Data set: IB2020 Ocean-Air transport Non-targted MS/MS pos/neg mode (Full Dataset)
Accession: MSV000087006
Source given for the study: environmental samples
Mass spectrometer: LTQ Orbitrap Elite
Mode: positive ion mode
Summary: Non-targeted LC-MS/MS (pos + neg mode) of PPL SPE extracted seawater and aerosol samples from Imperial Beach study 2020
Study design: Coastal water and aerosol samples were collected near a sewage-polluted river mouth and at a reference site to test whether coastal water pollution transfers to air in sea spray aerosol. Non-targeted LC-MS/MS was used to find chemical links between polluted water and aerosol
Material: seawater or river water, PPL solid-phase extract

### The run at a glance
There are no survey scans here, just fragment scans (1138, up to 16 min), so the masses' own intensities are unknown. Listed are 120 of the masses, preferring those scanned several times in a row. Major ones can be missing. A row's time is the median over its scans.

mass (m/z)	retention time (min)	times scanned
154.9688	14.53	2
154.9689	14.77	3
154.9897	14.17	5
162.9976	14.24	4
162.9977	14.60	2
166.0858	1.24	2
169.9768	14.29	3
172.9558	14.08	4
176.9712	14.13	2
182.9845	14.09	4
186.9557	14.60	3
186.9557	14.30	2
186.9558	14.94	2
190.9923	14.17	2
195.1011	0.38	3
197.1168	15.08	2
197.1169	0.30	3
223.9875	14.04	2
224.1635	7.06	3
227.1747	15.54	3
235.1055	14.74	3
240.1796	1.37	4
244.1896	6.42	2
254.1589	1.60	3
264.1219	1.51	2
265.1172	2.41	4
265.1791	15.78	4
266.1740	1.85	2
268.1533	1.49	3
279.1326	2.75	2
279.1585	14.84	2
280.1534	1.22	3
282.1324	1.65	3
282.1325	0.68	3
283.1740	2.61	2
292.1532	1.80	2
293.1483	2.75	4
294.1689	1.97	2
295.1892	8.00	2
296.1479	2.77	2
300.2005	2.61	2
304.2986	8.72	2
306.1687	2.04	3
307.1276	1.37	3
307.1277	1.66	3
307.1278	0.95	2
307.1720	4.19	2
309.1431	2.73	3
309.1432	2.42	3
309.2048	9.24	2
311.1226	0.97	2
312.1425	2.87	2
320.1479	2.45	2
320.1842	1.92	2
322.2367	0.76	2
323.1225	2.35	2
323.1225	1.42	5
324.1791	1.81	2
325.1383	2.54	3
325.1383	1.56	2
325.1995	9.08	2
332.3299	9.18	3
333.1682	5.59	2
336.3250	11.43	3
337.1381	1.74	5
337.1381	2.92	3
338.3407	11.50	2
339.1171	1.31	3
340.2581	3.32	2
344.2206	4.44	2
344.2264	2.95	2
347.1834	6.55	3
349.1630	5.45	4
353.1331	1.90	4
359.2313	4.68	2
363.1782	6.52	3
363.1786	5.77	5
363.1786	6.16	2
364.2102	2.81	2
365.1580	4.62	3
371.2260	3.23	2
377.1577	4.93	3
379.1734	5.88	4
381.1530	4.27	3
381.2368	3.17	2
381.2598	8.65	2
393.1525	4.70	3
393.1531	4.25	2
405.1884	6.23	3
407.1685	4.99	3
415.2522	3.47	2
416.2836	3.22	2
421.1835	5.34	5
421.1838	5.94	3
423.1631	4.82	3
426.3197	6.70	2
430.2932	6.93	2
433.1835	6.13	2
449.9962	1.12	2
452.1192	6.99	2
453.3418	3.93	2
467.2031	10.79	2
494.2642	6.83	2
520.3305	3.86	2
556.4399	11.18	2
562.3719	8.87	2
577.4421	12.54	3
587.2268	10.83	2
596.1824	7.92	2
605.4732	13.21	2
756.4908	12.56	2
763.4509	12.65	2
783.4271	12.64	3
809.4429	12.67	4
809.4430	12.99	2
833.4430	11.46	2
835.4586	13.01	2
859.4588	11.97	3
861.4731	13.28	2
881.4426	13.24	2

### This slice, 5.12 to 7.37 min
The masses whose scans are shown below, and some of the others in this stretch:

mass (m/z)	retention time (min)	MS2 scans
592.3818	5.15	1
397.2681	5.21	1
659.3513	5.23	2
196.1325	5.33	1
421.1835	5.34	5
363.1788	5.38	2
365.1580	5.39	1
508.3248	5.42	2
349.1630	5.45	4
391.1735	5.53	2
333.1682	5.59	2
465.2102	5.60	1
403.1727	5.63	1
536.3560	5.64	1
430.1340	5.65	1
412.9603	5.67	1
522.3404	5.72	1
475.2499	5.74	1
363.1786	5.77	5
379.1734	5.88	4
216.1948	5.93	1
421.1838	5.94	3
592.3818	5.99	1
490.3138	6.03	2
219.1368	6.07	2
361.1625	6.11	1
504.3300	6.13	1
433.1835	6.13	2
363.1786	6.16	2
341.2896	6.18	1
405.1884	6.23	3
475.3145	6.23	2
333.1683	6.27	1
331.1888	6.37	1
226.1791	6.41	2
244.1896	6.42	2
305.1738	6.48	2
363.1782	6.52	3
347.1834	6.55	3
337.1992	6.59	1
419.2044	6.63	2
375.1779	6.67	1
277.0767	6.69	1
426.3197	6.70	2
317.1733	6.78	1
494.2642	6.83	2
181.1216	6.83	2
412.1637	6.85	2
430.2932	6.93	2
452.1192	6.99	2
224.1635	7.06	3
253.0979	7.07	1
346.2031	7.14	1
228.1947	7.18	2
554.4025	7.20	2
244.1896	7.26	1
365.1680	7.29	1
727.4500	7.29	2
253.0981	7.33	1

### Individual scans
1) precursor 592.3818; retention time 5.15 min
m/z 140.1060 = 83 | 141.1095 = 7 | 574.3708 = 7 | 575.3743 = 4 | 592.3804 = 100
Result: Composition C33H54NO8+; not identified further.
Fragment ions: 140.1060 C8H14NO+; 574.3708 C33H52NO7+ (H2O lost); 592.3804 C33H54NO8+ (precursor)

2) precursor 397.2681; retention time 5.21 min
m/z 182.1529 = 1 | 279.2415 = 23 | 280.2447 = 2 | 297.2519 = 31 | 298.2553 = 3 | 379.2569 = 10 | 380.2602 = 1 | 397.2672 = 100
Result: Ion formula probably C21H37N2O5+.
Fragment ions: 279.2415 C17H31N2O+ (C4H6O4 lost); 297.2519 C17H33N2O2+ (C4H4O3 lost); 379.2569 C21H35N2O4+ (H2O lost); 397.2672 C21H37N2O5+ (precursor)

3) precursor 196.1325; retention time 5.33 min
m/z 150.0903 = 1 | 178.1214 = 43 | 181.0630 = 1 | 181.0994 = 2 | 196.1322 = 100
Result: Composition C11H18NO2+; not identified further.
Fragment ions: 178.1214 C11H16NO+ (H2O lost); 196.1322 C11H18NO2+ (precursor)

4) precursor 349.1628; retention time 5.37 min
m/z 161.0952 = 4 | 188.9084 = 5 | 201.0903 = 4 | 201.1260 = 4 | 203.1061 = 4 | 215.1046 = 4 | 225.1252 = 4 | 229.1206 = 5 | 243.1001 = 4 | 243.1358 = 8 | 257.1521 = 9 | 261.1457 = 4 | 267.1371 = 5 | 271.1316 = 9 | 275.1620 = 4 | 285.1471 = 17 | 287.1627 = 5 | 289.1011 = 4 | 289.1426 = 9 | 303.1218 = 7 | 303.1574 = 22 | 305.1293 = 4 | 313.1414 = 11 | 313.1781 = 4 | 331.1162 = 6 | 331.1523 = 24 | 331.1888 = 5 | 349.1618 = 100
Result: Ion C19H25O6+, likely [M+H]+ of C19H24O6; structure open.
Fragment ions: 161.0952 C11H13O+ (C8H12O5 lost); 201.0903 C13H13O2+ (C6H12O4 lost); 201.1260 C14H17O+ (C5H8O5 lost); 203.1061 C13H15O2+ (C6H10O4 lost); 215.1046 C14H15O2+ (C5H10O4 lost); 225.1252 C16H17O+ (C3H8O5 lost); 229.1206 C15H17O2+ (C4H8O4 lost); 243.1001 C15H15O3+ (C4H10O3 lost); 243.1358 C16H19O2+ (C3H6O4 lost); 257.1521 C17H21O2+ (C2H4O4 lost); 267.1371 C18H19O2+; 271.1316 C17H19O3+ (C2H6O3 lost); 275.1620 C17H23O3+ (C2H2O3 lost); 285.1471 C18H21O3+ (CH2O2 + H2O lost); 287.1627 C18H23O3+ (CH2O3 lost); 303.1218 C17H19O5+ (C2H6O lost); 303.1574 C18H23O4+ (CH2O2 lost); 313.1414 C19H21O4+ (2 H2O lost); 331.1523 C19H23O5+ (H2O lost); 349.1618 C19H25O6+ (precursor)

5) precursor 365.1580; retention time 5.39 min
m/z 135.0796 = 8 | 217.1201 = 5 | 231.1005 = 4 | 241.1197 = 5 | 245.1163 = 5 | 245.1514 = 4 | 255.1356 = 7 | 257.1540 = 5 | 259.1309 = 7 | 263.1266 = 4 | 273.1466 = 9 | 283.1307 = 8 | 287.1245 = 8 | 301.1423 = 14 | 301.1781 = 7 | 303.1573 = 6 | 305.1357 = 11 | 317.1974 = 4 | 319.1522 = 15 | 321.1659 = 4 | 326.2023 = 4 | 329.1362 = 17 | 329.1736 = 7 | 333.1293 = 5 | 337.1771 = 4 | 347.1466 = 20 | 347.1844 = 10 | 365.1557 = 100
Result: Ion C19H25O7+, likely [M+H]+ of C19H24O7; structure open.
Fragment ions: 135.0796 C9H11O+; 217.1201 C14H17O2+ (C5H8O5 lost); 231.1005 C14H15O3+ (C5H10O4 lost); 241.1197 C16H17O2+ (C3H8O5 lost); 245.1163 C15H17O3+ (C4H8O4 lost); 245.1514 C16H21O2+ (C3H4O5 lost); 255.1356 C17H19O2+ (C2H6O5 lost); 259.1309 C16H19O3+ (C3H6O4 lost); 263.1266 C15H19O4+ (C4H6O3 lost); 273.1466 C17H21O3+ (C2H4O4 lost); 283.1307 C18H19O3+; 301.1423 C18H21O4+ (CH2O2 + H2O lost); 303.1573 C18H23O4+ (CH2O3 lost); 305.1357 C17H21O5+ (C2H4O2 lost); 319.1522 C18H23O5+ (CH2O2 lost); 329.1362 C19H21O5+ (2 H2O lost); 347.1466 C19H23O6+ (H2O lost); 365.1557 C19H25O7+ (precursor)

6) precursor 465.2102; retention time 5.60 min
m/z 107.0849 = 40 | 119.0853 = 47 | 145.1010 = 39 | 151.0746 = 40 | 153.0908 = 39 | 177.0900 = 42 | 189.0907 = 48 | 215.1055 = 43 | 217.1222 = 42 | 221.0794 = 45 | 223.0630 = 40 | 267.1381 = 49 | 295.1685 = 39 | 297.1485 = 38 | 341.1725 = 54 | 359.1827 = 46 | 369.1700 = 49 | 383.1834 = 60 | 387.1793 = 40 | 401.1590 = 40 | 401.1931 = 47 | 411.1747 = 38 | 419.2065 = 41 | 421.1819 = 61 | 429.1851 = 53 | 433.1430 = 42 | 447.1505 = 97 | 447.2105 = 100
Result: Ion formula probably C24H33O9+.
Fragment ions: 107.0849 C8H11+; 119.0853 C9H11+; 145.1010 C11H13+; 151.0746 C9H11O2+; 153.0908 C9H13O2+; 177.0900 C11H13O2+; 215.1055 C14H15O2+; 221.0794 C12H13O4+; 341.1725 C21H25O4+ (C3H8O5 lost); 359.1827 C21H27O5+ (C3H6O4 lost); 383.1834 C23H27O5+; 401.1931 C23H29O6+ (CH2O2 + H2O lost); 421.1819 C22H29O8+ (C2H4O lost)

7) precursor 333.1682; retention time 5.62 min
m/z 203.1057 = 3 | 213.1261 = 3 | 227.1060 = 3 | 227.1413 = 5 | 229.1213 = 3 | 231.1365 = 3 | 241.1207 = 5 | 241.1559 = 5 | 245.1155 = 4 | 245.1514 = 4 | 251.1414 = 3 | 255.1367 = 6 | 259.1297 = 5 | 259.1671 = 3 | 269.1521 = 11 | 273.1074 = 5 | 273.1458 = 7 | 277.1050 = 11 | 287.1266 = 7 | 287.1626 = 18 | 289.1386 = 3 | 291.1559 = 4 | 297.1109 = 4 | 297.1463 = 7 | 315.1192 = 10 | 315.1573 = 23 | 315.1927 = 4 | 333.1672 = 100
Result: Composition C19H25O5+; not identified further.
Fragment ions: 203.1057 C13H15O2+ (C6H10O3 lost); 213.1261 C15H17O+ (C4H8O4 lost); 227.1060 C15H15O2+ (C4H10O3 lost); 227.1413 C16H19O+ (C3H6O4 lost); 229.1213 C15H17O2+ (C4H8O3 lost); 231.1365 C15H19O2+ (C4H6O3 lost); 241.1207 C16H17O2+ (C3H8O3 lost); 245.1155 C15H17O3+ (C4H8O2 lost); 245.1514 C16H21O2+ (C3H4O3 lost); 251.1414 C18H19O+; 255.1367 C17H19O2+ (C2H6O3 lost); 259.1671 C17H23O2+ (C2H2O3 lost); 269.1521 C18H21O2+ (CH2O2 + H2O lost); 273.1458 C17H21O3+ (C2H4O2 lost); 277.1050 C15H17O5+ (C4H8 lost); 287.1266 C17H19O4+ (C2H6O lost); 287.1626 C18H23O3+ (CH2O2 lost); 297.1463 C19H21O3+ (2 H2O lost); 315.1573 C19H23O4+ (H2O lost); 333.1672 C19H25O5+ (precursor)

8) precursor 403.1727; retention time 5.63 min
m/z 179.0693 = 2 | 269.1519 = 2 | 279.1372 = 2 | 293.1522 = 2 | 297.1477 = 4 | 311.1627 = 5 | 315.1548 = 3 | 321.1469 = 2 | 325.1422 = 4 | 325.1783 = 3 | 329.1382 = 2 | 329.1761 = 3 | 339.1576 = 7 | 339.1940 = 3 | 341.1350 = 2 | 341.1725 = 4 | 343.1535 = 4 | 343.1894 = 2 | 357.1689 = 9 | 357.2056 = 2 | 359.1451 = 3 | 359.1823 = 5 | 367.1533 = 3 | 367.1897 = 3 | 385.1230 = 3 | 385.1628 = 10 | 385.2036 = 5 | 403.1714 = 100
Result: Composition C22H27O7+; not identified further.
Fragment ions: 179.0693 C10H11O3+; 269.1519 C18H21O2+ (C4H6O5 lost); 293.1522 C20H21O2+ (C2H6O5 lost); 311.1627 C20H23O3+ (C2H4O4 lost); 321.1469 C21H21O3+; 325.1422 C20H21O4+ (C2H6O3 lost); 325.1783 C21H25O3+ (CH2O4 lost); 339.1576 C21H23O4+ (CH2O2 + H2O lost); 341.1350 C20H21O5+ (C2H6O2 lost); 341.1725 C21H25O4+ (CH2O3 lost); 359.1823 C21H27O5+ (CO2 lost); 385.1628 C22H25O6+ (H2O lost); 403.1714 C22H27O7+ (precursor)

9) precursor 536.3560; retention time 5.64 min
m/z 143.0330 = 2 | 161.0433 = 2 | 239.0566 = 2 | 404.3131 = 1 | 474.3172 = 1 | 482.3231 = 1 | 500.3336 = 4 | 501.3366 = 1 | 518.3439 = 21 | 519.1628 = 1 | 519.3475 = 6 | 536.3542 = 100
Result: Ion formula probably C30H50NO7+.
Fragment ions: 143.0330 C6H7O4+; 161.0433 C6H9O5+; 239.0566 C14H9NO3+•; 474.3172 C28H44NO5+ (C2H6O2 lost); 482.3231 C30H44NO4+ (3 H2O lost); 500.3336 C30H46NO5+ (2 H2O lost); 518.3439 C30H48NO6+ (H2O lost); 536.3542 C30H50NO7+ (precursor)
Chance of each structure for C30H49NO7 [M+H]+: CNCCC(C)C(C)C(O)C1OC2CC3(O)C4=CC(=O)C5CC(O)C(O)CC5(C)C4CCC3(C)C2C1(C)O (0.10); other (0.90)

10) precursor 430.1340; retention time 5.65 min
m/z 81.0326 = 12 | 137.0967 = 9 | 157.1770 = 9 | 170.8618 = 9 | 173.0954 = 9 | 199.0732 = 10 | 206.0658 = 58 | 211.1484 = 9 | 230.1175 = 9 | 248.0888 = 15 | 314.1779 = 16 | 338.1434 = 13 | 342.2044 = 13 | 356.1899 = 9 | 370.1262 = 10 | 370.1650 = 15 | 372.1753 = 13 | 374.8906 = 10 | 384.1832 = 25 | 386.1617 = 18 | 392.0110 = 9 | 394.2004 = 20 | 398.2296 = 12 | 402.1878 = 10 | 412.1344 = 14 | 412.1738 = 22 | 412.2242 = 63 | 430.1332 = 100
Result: Low-mass fragments fit 81.0326 C5H5O+. No formula scored well. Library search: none.

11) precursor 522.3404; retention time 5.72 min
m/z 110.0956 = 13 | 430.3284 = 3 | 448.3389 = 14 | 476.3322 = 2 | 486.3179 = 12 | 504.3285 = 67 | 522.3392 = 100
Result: Ion C29H48NO7+, likely [M+H]+ of C29H47NO7; structure open.
Fragment ions: 110.0956 C7H12N+; 430.3284 C27H44NO3+ (C2H4O4 lost); 448.3389 C27H46NO4+ (C2H2O3 lost); 486.3179 C29H44NO5+ (2 H2O lost); 504.3285 C29H46NO6+ (H2O lost); 522.3392 C29H48NO7+ (precursor)

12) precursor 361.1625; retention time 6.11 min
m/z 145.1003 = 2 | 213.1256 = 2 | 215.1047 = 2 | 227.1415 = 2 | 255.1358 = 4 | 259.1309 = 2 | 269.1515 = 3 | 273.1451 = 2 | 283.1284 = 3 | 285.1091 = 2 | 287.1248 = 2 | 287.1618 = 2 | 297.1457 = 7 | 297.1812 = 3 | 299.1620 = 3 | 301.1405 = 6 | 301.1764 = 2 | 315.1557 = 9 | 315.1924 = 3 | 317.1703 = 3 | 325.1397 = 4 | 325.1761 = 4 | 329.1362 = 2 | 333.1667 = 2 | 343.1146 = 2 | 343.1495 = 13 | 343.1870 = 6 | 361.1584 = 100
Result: Precursor loses 2 H2O to 325.1397, CH2O2 to 315.1557, C2H4O2 to 301.1405, CH2O2 + H2O to 297.1457. Low-mass fragments fit 145.1003 C11H13+. Formula candidates: C15H26ClN4O4+, score 0.13. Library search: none.

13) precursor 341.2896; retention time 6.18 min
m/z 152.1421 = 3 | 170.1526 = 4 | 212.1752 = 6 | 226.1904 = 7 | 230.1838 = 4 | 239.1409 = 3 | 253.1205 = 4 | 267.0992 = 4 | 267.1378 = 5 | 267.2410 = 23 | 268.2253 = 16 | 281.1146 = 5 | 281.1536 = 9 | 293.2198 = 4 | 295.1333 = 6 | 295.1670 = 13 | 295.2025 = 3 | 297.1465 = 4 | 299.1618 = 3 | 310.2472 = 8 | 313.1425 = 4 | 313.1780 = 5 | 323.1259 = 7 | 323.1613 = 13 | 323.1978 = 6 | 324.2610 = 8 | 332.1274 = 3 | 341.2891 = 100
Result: Composition C18H37N4O2+; not identified further. A better scan would help confirm this.

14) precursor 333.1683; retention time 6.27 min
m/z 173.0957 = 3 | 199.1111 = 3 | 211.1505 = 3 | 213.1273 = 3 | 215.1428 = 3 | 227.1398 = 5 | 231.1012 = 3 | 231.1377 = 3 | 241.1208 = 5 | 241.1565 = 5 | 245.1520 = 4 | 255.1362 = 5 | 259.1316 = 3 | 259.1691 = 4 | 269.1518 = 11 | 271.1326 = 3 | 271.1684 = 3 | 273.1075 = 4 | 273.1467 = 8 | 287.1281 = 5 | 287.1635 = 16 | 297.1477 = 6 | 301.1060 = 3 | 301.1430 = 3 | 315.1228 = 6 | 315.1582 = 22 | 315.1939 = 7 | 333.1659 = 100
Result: Composition C19H25O5+; not identified further.

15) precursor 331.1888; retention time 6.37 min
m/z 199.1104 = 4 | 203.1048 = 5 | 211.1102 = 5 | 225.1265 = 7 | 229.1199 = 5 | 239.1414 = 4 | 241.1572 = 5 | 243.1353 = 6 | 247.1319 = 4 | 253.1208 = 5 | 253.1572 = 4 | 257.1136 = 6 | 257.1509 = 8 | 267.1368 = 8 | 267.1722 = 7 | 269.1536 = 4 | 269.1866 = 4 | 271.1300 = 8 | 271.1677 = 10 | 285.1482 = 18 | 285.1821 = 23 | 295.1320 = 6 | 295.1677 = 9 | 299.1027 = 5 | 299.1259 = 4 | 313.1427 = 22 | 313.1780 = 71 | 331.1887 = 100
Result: Ion formula probably C20H27O4+. May be an in-source fragment.
Fragment ions: 199.1104 C14H15O+ (C6H12O3 lost); 203.1048 C13H15O2+ (C7H12O2 lost); 211.1102 C15H15O+ (C5H12O3 lost); 225.1265 C16H17O+ (C4H10O3 lost); 229.1199 C15H17O2+ (C5H10O2 lost); 239.1414 C17H19O+ (C3H8O3 lost); 241.1572 C17H21O+ (C3H6O3 lost); 243.1353 C16H19O2+ (C4H8O2 lost); 247.1319 C15H19O3+ (C5H8O lost); 253.1208 C17H17O2+; 253.1572 C18H21O+ (C2H6O3 lost); 257.1509 C17H21O2+ (C3H6O2 lost); 267.1368 C18H19O2+; 267.1722 C19H23O+ (CH2O2 + H2O lost); 271.1300 C17H19O3+ (C3H8O lost); 271.1677 C18H23O2+ (C2H4O2 lost); 285.1821 C19H25O2+ (CH2O2 lost); 295.1677 C20H23O2+ (2 H2O lost); 313.1780 C20H25O3+ (H2O lost); 331.1887 C20H27O4+ (precursor)

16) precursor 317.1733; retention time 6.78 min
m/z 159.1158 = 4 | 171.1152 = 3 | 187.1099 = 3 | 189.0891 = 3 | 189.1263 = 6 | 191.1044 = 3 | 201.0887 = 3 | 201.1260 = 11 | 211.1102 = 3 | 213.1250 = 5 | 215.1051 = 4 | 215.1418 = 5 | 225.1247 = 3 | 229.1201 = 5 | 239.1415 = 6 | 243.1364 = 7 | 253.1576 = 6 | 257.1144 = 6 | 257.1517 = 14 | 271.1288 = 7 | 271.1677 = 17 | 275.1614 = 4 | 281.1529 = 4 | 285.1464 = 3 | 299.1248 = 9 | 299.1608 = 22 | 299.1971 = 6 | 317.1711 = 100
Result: Ion C19H25O4+, likely [M+H]+ of C19H24O4; structure open.
Fragment ions: 159.1158 C12H15+ (C7H10O4 lost); 171.1152 C13H15+ (C6H10O4 lost); 187.1099 C13H15O+ (C6H10O3 lost); 189.0891 C12H13O2+ (C7H12O2 lost); 189.1263 C13H17O+ (C6H8O3 lost); 191.1044 C12H15O2+ (C7H10O2 lost); 201.0887 C13H13O2+ (C6H12O2 lost); 201.1260 C14H17O+ (C5H8O3 lost); 211.1102 C15H15O+ (C4H10O3 lost); 213.1250 C15H17O+ (C4H8O3 lost); 215.1051 C14H15O2+ (C5H10O2 lost); 215.1418 C15H19O+ (C4H6O3 lost); 229.1201 C15H17O2+ (C4H8O2 lost); 239.1415 C17H19O+ (C2H6O3 lost); 243.1364 C16H19O2+ (C3H6O2 lost); 253.1576 C18H21O+ (CH2O2 + H2O lost); 257.1517 C17H21O2+ (C2H4O2 lost); 271.1677 C18H23O2+ (CH2O2 lost); 275.1614 C17H23O3+ (C2H2O lost); 285.1464 C18H21O3+ (CH4O lost); 317.1711 C19H25O4+ (precursor)

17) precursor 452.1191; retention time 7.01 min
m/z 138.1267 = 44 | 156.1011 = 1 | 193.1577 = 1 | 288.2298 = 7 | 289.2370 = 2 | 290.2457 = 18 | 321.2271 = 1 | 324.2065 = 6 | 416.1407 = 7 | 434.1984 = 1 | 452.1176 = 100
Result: Precursor loses HCl to 416.1407. Low-mass fragments fit 138.1267 C9H16N+. No formula scored well. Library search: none.

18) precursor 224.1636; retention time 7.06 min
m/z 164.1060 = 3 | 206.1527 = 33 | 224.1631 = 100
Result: Ion C13H22NO2+, likely [M+H]+ of C13H21NO2; structure open.
Fragment ions: 164.1060 C10H14NO+ (C3H8O lost); 206.1527 C13H20NO+ (H2O lost); 224.1631 C13H22NO2+ (precursor)

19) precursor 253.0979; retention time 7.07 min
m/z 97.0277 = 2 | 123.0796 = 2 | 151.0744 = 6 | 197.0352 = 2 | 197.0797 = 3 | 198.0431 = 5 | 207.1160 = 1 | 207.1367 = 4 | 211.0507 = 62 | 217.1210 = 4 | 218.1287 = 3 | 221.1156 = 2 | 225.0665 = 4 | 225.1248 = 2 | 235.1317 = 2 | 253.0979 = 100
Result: Ion formula probably C14H18ClO2+.
Fragment ions: 151.0744 C9H11O2+ (C5H7Cl lost); 211.0507 C11H12ClO2+ (C3H6 lost); 217.1210 C14H17O2+ (HCl lost); 225.0665 C12H14ClO2+ (C2H4 lost); 253.0979 C14H18ClO2+ (precursor)

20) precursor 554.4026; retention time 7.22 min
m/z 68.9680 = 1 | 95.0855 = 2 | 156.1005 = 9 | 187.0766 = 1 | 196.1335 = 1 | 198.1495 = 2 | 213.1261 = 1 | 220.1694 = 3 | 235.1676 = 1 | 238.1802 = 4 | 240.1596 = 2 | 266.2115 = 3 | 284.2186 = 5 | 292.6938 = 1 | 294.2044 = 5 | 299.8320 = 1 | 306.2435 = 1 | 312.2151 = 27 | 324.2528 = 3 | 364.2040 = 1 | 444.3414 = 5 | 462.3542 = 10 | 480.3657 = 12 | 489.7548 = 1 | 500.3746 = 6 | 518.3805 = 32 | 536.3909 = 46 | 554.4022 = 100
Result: Ion C31H56NO7+, likely [M+H]+ of C31H55NO7; structure open.
Fragment ions: 95.0855 C7H11+; 156.1005 C8H14NO2+; 294.2044 C17H28NO3+; 312.2151 C17H30NO4+; 462.3542 C28H48NO4+ (C3H8O3 lost); 480.3657 C28H50NO5+ (C3H6O2 lost); 518.3805 C31H52NO5+ (2 H2O lost); 536.3909 C31H54NO6+ (H2O lost); 554.4022 C31H56NO7+ (precursor)

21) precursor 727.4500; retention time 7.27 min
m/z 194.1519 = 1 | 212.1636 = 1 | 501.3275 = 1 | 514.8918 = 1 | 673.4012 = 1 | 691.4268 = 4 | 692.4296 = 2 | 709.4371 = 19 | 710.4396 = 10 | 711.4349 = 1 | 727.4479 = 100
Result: Ion C41H63N2O9+, likely [M+H]+ of C41H62N2O9; structure open.
Fragment ions: 194.1519 C12H20NO+; 212.1636 C12H22NO2+; 673.4012 C37H57N2O9+ (C4H6 lost); 691.4268 C41H59N2O7+ (2 H2O lost); 709.4371 C41H61N2O8+ (H2O lost); 727.4479 C41H63N2O9+ (precursor)

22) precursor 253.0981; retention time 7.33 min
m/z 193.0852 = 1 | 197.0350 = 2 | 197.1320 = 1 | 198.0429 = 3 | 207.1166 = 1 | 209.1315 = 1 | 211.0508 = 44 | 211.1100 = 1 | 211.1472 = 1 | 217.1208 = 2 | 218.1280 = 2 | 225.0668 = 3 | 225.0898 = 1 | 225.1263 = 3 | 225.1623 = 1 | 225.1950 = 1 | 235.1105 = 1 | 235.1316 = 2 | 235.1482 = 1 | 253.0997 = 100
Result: Precursor loses C3H6 to 211.0508. Formula candidates: C14H18ClO2+, score 0.40. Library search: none.

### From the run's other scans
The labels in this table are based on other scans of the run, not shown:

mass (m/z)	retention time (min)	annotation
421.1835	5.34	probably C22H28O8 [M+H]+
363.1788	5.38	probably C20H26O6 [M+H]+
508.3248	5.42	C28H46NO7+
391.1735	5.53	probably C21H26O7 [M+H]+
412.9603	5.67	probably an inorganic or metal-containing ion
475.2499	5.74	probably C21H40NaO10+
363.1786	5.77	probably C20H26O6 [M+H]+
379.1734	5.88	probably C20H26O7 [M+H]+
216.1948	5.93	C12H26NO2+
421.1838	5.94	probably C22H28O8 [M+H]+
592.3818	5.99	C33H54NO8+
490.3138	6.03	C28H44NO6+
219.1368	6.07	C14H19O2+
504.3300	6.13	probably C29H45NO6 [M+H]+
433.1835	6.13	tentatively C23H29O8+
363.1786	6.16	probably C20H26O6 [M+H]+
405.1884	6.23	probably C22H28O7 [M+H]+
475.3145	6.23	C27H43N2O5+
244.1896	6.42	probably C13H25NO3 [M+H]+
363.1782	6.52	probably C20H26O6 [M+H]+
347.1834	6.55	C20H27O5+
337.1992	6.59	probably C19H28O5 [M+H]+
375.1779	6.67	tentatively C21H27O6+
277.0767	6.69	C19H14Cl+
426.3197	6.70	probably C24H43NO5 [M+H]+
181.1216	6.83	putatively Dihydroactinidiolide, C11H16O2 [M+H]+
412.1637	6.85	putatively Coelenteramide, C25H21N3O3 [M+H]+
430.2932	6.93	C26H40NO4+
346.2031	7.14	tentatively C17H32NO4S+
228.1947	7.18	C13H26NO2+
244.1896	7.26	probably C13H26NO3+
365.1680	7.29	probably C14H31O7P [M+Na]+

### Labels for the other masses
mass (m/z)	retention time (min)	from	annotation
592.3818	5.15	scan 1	C33H54NO8+
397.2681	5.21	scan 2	tentatively C21H37N2O5+
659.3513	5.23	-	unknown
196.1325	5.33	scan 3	C11H18NO2+
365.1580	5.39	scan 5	probably C19H24O7 [M+H]+
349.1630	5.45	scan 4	probably C19H24O6 [M+H]+
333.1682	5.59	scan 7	C19H25O5+
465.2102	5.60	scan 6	tentatively C24H33O9+
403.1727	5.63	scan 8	C22H27O7+
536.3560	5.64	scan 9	tentatively C30H50NO7+
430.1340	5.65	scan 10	unknown
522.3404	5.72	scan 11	probably C29H47NO7 [M+H]+
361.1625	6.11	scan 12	unknown
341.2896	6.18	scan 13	probably C18H37N4O2+
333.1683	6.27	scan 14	probably C19H25O5+
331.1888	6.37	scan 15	tentatively C20H27O4+
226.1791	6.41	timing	probably [M+H-H2O]+ of the molecule that gives 244.1896 (C13H25NO3)
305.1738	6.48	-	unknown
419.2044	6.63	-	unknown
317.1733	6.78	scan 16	probably C19H24O4 [M+H]+
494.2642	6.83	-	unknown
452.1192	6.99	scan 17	unknown
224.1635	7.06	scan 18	probably C13H21NO2 [M+H]+
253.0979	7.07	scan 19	tentatively C14H18ClO2+
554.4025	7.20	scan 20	probably C31H55NO7 [M+H]+
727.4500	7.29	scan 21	probably C41H62N2O9 [M+H]+
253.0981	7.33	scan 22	unknown

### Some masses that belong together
- At 6.42 min, 2 masses probably come from one molecule, C13H25NO3: 244.1896 [M+H]+ and 226.1791 [M+H-H2O]+.